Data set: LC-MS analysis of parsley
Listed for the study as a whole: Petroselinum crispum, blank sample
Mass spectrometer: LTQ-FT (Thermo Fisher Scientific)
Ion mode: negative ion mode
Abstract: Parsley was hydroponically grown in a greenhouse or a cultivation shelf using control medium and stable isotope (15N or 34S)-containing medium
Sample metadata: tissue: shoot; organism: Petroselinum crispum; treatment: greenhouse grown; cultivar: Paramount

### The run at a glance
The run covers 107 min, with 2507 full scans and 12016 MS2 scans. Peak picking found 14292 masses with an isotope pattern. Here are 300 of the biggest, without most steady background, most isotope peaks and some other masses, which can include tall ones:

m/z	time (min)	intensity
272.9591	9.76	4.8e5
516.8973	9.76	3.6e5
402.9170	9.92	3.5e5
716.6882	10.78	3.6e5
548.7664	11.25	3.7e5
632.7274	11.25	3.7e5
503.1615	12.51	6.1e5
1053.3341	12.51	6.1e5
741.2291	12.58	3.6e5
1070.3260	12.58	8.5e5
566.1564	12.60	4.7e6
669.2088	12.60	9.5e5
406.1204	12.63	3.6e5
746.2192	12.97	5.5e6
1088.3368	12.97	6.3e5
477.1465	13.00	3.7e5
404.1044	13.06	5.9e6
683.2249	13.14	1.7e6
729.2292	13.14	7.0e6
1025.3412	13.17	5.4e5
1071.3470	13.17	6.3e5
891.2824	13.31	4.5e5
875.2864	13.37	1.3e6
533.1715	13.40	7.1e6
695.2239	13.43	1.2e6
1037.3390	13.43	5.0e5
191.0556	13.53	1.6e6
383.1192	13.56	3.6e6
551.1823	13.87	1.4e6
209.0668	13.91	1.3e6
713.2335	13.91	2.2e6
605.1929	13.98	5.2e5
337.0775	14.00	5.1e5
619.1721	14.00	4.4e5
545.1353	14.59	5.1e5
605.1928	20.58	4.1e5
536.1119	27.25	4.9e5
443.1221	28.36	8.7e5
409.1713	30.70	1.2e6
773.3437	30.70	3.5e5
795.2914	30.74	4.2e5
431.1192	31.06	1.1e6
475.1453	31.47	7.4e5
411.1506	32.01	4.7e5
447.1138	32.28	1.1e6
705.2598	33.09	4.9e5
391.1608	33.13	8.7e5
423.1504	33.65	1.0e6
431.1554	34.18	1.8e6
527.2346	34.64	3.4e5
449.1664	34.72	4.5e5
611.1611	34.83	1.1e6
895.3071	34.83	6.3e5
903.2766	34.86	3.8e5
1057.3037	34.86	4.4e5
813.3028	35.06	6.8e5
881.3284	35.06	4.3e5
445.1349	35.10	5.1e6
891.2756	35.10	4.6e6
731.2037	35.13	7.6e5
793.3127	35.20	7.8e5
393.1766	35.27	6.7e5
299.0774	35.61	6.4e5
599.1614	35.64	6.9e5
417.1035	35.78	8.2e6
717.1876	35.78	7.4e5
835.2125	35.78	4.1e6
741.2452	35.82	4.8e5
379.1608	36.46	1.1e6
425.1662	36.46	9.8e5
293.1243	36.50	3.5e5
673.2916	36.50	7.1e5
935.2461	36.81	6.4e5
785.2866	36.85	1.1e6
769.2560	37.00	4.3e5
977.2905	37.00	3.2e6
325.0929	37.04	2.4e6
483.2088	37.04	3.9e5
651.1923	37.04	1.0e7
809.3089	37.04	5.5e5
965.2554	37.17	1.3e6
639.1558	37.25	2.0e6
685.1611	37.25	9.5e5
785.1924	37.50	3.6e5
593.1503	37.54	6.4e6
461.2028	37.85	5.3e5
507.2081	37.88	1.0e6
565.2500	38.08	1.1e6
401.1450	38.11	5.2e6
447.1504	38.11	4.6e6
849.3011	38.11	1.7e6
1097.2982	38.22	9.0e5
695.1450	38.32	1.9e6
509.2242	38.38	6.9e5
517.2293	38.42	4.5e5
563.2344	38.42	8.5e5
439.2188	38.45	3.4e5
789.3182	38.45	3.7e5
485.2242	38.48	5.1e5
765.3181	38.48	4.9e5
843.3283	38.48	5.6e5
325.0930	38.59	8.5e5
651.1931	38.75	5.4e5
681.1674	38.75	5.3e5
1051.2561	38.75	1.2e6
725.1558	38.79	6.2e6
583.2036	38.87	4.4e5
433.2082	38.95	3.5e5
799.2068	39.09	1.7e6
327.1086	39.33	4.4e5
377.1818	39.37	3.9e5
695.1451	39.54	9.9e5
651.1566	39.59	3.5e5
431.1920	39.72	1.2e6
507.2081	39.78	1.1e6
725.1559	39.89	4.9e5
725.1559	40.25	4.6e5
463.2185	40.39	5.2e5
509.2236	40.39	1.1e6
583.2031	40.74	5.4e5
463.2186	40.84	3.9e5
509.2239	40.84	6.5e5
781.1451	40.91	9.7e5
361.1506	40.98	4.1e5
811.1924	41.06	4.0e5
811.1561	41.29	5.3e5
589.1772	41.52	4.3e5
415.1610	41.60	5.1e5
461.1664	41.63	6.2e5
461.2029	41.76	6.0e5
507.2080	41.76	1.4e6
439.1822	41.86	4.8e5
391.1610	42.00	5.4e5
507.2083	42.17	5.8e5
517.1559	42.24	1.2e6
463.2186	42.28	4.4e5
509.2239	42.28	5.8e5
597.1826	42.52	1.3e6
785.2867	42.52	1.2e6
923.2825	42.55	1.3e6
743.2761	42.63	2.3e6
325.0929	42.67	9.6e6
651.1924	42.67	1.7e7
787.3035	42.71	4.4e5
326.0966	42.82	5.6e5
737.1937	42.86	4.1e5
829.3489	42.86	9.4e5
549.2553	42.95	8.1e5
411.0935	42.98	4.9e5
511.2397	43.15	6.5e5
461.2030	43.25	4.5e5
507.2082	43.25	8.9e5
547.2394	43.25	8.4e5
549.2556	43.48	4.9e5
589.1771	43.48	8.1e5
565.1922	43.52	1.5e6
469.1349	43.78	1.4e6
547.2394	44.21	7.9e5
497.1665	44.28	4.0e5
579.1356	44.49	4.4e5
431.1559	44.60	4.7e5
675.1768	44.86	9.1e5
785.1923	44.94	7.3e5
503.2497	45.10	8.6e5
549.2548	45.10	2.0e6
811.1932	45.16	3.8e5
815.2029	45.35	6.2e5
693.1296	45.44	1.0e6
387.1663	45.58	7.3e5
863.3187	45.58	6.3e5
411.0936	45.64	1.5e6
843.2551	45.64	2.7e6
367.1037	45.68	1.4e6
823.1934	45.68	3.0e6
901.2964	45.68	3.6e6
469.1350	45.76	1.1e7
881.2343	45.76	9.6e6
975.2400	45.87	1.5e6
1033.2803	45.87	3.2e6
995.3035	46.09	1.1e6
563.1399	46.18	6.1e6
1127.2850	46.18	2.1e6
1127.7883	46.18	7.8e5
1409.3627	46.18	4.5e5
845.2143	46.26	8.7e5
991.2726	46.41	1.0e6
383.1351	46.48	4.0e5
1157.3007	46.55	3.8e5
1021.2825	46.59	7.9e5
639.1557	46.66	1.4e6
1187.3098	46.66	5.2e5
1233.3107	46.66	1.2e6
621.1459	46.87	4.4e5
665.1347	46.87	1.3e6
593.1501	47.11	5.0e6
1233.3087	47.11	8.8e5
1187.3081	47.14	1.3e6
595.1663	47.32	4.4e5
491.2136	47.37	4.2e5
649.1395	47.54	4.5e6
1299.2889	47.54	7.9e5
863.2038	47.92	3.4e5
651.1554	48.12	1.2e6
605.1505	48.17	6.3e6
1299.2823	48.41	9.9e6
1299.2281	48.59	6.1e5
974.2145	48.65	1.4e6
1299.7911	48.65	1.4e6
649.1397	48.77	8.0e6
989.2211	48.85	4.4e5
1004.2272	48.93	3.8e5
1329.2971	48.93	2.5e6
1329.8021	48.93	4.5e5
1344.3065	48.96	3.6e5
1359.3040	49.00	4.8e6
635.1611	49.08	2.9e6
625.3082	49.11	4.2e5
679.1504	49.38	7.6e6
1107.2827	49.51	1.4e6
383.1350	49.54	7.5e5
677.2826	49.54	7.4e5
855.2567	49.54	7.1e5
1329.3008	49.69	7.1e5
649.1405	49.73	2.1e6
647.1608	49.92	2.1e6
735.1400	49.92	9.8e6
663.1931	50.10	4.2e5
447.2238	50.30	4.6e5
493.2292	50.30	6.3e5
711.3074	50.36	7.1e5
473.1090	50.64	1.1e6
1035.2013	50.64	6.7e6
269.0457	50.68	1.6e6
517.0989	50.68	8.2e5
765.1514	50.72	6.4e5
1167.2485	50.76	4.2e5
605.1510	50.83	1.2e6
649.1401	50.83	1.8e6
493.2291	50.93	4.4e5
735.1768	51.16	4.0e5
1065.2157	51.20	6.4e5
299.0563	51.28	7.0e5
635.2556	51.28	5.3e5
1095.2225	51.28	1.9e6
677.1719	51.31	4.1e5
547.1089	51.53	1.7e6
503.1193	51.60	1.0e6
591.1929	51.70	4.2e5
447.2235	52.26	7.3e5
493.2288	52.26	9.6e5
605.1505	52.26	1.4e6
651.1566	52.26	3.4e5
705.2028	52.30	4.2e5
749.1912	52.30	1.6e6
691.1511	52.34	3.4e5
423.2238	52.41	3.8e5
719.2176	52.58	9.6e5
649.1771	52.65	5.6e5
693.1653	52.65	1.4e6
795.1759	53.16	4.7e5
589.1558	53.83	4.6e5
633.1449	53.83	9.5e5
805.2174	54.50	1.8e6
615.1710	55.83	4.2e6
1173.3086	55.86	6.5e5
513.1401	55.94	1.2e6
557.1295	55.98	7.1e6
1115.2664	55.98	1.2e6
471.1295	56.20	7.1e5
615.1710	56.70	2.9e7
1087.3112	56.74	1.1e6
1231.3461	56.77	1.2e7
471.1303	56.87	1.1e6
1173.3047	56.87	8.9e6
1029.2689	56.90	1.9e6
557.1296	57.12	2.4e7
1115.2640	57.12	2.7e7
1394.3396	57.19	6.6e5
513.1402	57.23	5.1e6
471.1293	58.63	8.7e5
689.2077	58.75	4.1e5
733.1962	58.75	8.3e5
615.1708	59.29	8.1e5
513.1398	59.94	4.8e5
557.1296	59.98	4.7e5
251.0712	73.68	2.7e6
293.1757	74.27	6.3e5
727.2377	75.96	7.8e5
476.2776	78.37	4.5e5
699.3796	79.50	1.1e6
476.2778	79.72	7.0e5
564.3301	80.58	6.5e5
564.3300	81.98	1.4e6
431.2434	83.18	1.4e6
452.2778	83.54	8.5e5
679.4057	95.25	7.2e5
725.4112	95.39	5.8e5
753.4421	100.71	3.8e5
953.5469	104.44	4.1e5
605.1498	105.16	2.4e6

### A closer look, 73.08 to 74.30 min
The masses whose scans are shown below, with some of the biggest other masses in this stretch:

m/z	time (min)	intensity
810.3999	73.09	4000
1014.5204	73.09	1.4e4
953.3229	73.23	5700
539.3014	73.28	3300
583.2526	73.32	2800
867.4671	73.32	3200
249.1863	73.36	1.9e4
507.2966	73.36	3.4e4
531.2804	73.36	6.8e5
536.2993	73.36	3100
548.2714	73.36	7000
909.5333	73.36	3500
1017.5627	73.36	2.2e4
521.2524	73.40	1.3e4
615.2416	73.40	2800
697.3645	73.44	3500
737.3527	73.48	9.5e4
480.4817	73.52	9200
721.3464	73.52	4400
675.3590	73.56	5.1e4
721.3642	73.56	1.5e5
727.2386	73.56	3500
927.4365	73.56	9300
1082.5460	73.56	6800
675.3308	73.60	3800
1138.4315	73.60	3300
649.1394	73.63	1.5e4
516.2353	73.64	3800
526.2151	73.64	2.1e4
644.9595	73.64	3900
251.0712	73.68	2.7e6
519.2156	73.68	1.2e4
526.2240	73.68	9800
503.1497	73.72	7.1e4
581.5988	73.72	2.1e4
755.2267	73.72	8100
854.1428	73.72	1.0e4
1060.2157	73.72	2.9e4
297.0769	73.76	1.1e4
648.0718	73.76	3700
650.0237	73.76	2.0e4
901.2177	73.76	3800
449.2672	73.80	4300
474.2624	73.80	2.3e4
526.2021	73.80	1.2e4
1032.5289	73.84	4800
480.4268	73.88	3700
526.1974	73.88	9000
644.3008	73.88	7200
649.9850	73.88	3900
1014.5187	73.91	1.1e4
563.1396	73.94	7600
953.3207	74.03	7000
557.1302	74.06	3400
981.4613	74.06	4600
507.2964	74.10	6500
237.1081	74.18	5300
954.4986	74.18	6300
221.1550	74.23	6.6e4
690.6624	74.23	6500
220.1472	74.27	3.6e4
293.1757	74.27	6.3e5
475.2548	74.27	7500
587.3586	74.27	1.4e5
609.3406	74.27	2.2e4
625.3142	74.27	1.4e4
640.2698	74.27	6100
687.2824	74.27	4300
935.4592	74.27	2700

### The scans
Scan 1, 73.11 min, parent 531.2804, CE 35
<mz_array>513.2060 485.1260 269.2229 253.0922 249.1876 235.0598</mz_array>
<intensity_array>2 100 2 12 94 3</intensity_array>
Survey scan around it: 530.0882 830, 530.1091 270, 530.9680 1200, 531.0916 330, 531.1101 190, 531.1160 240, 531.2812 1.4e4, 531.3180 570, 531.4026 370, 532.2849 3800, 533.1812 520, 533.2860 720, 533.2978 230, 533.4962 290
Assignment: Ion formula probably C26H43O11-.

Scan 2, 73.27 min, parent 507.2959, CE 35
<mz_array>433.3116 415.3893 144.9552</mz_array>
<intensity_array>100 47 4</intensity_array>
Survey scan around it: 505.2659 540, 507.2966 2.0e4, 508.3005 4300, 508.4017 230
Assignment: Ion formula probably C28H43O8-. A better scan would help confirm this. Much of the strong signal is not assigned to this ion.

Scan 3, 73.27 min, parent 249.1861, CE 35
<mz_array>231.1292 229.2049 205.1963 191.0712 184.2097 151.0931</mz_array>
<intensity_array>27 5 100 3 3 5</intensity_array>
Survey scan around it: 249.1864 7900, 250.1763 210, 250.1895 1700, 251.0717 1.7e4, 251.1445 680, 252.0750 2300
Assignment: Likely formula C16H26O2 ([M-H]-, ion C16H25O2-). (p = 0.81).
Peak formulas, by exact mass: 205.1963 C15H25- loss of CO2

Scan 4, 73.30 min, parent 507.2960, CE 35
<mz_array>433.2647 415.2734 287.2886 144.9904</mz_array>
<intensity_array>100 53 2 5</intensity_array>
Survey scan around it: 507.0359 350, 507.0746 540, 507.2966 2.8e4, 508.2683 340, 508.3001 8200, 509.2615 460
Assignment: Ion formula probably C28H43O8-. Much of the strong signal is not assigned to this ion.

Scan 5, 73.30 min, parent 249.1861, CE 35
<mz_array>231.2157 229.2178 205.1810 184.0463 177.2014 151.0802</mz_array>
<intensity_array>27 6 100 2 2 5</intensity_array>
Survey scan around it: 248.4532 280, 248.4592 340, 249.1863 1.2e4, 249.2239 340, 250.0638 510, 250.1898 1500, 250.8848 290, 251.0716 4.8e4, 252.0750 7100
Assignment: Ion formula probably C16H25O2-. A better scan would help confirm this. Much of the strong signal is not assigned to this ion.

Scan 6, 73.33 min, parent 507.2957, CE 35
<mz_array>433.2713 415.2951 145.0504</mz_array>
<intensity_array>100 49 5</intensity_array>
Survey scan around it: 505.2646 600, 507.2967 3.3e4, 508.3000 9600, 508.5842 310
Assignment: Ion formula probably C28H43O8-. A better scan would help confirm this. Much of the strong signal is not assigned to this ion.

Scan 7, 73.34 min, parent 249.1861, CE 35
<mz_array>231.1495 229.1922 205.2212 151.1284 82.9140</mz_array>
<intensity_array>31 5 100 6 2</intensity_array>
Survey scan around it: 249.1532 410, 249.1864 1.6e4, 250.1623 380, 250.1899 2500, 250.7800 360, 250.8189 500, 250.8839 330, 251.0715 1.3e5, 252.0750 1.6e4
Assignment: Ion formula probably C16H25O2-. Much of the strong signal is not assigned to this ion.

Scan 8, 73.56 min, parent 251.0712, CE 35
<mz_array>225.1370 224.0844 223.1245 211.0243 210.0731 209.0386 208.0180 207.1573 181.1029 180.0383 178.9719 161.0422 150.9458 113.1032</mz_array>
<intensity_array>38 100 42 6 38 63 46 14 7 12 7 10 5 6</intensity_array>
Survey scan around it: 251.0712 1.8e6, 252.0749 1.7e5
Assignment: Ion formula probably C16H11O3-. Another ion of the same compound would help confirm this. Much of the strong signal is not assigned to this ion.

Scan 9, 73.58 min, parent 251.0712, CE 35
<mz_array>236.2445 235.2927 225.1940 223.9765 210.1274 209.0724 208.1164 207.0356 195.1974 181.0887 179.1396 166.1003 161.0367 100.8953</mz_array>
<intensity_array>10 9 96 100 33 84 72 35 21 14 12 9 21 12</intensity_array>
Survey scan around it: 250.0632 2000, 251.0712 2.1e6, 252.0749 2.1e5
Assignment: Ion formula probably C16H11O3-. A better scan would help confirm this. Much of the strong signal is not assigned to this ion.

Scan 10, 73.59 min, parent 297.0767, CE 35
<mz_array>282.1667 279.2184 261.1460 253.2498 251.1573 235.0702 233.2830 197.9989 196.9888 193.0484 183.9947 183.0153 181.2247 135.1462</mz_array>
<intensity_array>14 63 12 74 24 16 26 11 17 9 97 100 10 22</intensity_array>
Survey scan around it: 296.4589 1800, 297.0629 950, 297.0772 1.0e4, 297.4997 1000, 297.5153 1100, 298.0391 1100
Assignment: Comes out with scan 8, and together they fit one molecule, C16H12O3, as [M-H]- there and [M+HCOO]- here. So this ion is probably C17H13O5-.

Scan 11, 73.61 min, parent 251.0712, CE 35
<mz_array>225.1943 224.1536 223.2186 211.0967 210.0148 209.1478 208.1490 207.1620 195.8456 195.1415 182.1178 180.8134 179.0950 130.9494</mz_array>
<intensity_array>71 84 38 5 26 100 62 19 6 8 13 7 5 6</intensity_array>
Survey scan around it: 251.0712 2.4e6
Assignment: Ion formula probably C16H11O3-. A better scan would help confirm this. Much of the strong signal is not assigned to this ion.

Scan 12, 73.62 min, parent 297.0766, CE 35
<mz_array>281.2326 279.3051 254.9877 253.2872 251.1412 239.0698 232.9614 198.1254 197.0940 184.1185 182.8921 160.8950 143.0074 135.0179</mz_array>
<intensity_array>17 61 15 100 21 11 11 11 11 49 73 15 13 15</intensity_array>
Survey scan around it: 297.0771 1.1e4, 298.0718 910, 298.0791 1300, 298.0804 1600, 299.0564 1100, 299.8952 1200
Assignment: Appears at about the same time as scan 8, and together they fit one molecule, C16H12O3, as [M-H]- there and [M+HCOO]- here. So this ion is probably C17H13O5-.

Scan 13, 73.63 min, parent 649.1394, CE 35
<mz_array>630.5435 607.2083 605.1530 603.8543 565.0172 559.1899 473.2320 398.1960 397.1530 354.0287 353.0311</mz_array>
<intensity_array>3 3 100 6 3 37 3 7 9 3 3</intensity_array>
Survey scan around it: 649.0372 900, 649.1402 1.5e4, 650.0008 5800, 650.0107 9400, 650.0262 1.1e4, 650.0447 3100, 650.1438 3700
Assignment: Candidate ion formulas, none certain: C21H35N2O17P2-, score 0.20.

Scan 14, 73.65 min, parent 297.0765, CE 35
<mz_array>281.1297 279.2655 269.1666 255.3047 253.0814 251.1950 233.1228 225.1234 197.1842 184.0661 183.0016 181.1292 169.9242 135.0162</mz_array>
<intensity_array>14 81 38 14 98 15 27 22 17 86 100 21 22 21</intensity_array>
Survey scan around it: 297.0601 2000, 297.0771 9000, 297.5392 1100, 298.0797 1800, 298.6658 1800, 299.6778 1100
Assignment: Appears at about the same time as scan 8, and together they fit one molecule, C16H12O3, as [M-H]- there and [M+HCOO]- here. The ion is then C17H13O5-.

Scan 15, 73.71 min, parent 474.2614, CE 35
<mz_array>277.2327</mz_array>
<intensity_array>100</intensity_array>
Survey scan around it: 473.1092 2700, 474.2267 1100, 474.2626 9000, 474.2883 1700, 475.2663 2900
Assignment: Ion formula probably C23H41NO7P-. A better scan would help confirm this.

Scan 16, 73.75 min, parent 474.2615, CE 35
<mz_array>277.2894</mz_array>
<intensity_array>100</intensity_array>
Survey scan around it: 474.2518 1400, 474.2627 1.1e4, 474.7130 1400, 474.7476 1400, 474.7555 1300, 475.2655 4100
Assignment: Tentatively the lipid LPE 18:3 (C23H42NO7P, [M-H]-). A better scan would help confirm this. (p = 0.67).
Peak formulas, by exact mass: 277.2894 C20H37-

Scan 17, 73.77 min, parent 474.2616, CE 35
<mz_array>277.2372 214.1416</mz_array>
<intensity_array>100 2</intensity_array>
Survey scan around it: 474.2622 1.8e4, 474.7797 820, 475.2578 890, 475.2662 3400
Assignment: Ion formula probably C23H41NO7P-. A better scan would help confirm this.

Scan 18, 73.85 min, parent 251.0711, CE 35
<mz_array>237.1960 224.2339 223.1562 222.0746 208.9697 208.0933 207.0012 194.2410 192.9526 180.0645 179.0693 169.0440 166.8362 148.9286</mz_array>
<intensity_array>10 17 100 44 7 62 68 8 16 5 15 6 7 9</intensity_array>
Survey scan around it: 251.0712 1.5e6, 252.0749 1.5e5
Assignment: Ion formula probably C16H11O3-. A better scan would help confirm this.

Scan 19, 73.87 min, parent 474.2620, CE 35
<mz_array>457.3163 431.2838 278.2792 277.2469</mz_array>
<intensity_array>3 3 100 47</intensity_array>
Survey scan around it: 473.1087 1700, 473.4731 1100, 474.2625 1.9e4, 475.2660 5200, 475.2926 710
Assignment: Ion formula probably C23H41NO7P-. A better scan would help confirm this. Much of the strong signal is not assigned to this ion.

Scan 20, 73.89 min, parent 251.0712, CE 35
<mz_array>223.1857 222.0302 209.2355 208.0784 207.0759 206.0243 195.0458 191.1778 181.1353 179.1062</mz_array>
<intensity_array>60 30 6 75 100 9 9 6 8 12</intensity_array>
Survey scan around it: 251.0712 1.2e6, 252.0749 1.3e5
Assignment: Ion formula probably C16H11O3-. A better scan would help confirm this.

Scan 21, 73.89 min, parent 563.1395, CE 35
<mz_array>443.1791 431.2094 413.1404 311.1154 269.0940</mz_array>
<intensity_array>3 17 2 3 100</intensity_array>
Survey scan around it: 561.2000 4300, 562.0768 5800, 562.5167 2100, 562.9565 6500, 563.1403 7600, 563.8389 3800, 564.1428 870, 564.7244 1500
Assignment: Ion formula probably C26H27O14-. A better scan would help confirm this. Much of the strong signal is not assigned to this ion. The spectrum may be mixed.

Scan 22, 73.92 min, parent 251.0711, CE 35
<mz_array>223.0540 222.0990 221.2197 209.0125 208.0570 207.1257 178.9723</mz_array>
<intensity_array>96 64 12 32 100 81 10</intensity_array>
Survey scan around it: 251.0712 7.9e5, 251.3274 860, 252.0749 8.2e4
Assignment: Ion formula probably C16H11O3-. A better scan would help confirm this.

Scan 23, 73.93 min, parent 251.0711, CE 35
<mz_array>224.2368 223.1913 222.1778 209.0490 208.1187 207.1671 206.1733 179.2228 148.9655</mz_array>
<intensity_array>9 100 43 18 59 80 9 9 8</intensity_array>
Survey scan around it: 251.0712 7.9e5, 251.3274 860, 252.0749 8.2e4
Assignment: Ion formula probably C16H11O3-. A better scan would help confirm this.

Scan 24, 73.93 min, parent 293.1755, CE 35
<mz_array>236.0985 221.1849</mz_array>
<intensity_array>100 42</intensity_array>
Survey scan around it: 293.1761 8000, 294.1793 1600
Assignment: Ion formula probably C17H25O4-. Much of the strong signal is not assigned to this ion.

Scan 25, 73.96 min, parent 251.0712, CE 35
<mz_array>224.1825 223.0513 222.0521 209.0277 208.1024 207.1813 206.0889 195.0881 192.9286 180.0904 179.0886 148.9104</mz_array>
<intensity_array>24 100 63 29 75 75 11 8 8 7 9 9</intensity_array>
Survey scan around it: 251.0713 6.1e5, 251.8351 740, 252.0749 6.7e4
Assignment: Ion formula probably C16H11O3-. A better scan would help confirm this.

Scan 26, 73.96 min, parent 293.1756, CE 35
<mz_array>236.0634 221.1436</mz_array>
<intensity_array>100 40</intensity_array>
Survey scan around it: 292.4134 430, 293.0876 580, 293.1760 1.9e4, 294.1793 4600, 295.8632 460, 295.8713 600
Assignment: Ion formula probably C17H25O4-. Much of the strong signal is not assigned to this ion.

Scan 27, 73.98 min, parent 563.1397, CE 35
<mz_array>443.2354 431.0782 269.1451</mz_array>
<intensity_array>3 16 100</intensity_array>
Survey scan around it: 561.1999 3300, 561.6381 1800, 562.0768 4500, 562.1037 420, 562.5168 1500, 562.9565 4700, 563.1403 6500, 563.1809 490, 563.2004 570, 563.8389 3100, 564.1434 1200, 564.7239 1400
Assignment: Ion formula probably C26H27O14-. A better scan would help confirm this. Much of the strong signal is not assigned to this ion. The spectrum may be mixed.

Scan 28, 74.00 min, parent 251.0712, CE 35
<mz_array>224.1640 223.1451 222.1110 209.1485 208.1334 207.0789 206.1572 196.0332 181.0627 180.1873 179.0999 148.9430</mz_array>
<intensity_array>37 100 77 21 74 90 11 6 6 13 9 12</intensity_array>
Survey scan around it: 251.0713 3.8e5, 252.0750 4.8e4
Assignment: Ion formula probably C16H11O3-. A better scan would help confirm this.

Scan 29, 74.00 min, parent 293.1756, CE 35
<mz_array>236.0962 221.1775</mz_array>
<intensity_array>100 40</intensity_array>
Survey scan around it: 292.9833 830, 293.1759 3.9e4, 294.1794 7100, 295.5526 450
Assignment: Ion formula probably C17H25O4-. Much of the strong signal is not assigned to this ion.

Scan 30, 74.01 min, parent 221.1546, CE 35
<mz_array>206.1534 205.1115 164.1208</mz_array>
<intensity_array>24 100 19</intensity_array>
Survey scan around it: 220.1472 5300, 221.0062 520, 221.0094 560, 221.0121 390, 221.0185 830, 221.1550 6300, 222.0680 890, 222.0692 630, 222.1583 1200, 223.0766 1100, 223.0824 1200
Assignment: Ion formula probably C14H21O2-. A better scan would help confirm this. Much of the strong signal is not assigned to this ion.

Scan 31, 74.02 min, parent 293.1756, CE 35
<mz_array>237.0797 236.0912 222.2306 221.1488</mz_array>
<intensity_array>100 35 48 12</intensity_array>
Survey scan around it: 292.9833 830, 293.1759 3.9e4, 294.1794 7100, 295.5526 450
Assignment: Ion formula probably C17H25O4-. Much of the strong signal is not assigned to this ion.

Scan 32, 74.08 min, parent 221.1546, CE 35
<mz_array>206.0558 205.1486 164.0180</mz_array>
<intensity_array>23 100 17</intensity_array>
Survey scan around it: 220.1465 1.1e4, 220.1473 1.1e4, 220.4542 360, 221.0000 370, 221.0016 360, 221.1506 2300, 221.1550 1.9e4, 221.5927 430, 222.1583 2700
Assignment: Composition C14H21O2-; not identified further. A better scan would help confirm this. Much of the strong signal is not assigned to this ion.

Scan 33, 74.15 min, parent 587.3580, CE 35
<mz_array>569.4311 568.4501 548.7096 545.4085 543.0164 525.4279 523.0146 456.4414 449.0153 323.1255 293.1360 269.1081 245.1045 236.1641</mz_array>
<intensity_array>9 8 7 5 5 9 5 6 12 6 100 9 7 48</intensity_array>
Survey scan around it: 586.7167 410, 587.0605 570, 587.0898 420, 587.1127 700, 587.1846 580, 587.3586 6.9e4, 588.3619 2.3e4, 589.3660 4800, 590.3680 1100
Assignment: Ion formula probably C34H51O8-. A better scan would help confirm this.

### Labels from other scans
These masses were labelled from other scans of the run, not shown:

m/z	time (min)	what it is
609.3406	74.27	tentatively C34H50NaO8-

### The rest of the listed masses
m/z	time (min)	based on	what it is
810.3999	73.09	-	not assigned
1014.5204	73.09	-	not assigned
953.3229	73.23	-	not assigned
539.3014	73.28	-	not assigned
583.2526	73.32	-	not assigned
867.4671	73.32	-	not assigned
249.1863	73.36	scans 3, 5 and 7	probably C16H26O2 [M-H]-
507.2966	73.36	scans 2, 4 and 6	tentatively C28H43O8- (the spectrum may be mixed)
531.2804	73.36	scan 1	tentatively C26H43O11-, which with 521.2524 and 548.2714 fits [M+HCOO]- of C25H42O9
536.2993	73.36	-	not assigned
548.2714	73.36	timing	probably [M+NO3]- of the molecule that gives 531.2804 (tentatively C25H42O9)
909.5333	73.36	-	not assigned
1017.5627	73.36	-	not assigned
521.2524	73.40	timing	probably [M+Cl]- of the molecule that gives 531.2804 (tentatively C25H42O9)
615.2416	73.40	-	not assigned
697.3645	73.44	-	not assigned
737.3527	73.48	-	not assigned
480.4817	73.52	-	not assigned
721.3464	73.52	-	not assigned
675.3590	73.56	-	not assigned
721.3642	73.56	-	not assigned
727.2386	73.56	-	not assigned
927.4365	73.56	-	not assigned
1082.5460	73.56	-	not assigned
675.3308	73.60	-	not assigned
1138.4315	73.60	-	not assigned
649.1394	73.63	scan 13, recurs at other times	not assigned (perhaps background, or a peak's tail)
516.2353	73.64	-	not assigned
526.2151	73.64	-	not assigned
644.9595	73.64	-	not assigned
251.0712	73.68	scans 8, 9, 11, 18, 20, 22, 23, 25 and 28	tentatively C16H11O3- (the spectrum may be mixed), which with 297.0769 and 503.1497 fits [M-H]- of C16H12O3
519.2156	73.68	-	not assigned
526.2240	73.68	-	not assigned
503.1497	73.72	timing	probably [2M-H]- of the molecule that gives 251.0712 (tentatively C16H12O3)
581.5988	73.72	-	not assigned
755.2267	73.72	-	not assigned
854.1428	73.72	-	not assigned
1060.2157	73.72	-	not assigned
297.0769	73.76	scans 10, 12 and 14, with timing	probably [M+HCOO]- of the molecule that gives 251.0712 (tentatively C16H12O3)
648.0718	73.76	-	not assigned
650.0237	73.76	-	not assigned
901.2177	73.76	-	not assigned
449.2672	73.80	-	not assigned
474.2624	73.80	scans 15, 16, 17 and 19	tentatively LPE 18:3, C23H42NO7P [M-H]-
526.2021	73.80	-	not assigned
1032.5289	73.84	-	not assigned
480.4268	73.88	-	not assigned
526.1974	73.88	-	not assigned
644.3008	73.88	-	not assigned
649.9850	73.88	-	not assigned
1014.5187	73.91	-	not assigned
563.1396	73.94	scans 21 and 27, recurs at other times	tentatively C26H27O14- (the spectrum may be mixed) (perhaps background, or a peak's tail)
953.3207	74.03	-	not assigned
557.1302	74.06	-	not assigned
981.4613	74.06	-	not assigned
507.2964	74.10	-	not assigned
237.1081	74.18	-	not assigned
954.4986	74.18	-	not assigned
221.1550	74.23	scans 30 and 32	tentatively C14H21O2- (the spectrum may be mixed)
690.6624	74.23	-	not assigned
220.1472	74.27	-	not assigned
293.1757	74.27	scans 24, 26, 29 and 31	tentatively C17H25O4- (the spectrum may be mixed)
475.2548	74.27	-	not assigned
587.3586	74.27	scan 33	tentatively C34H51O8-
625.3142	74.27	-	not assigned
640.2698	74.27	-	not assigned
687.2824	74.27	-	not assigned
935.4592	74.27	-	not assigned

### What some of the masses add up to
- At 73.36 min, 3 masses probably come from one molecule, C25H42O9: 531.2804 [M+HCOO]-, 521.2524 [M+Cl]- and 548.2714 [M+NO3]-.
- At 73.68 min, 3 masses probably come from one molecule, C16H12O3: 251.0712 [M-H]-, 297.0769 [M+HCOO]- and 503.1497 [2M-H]-.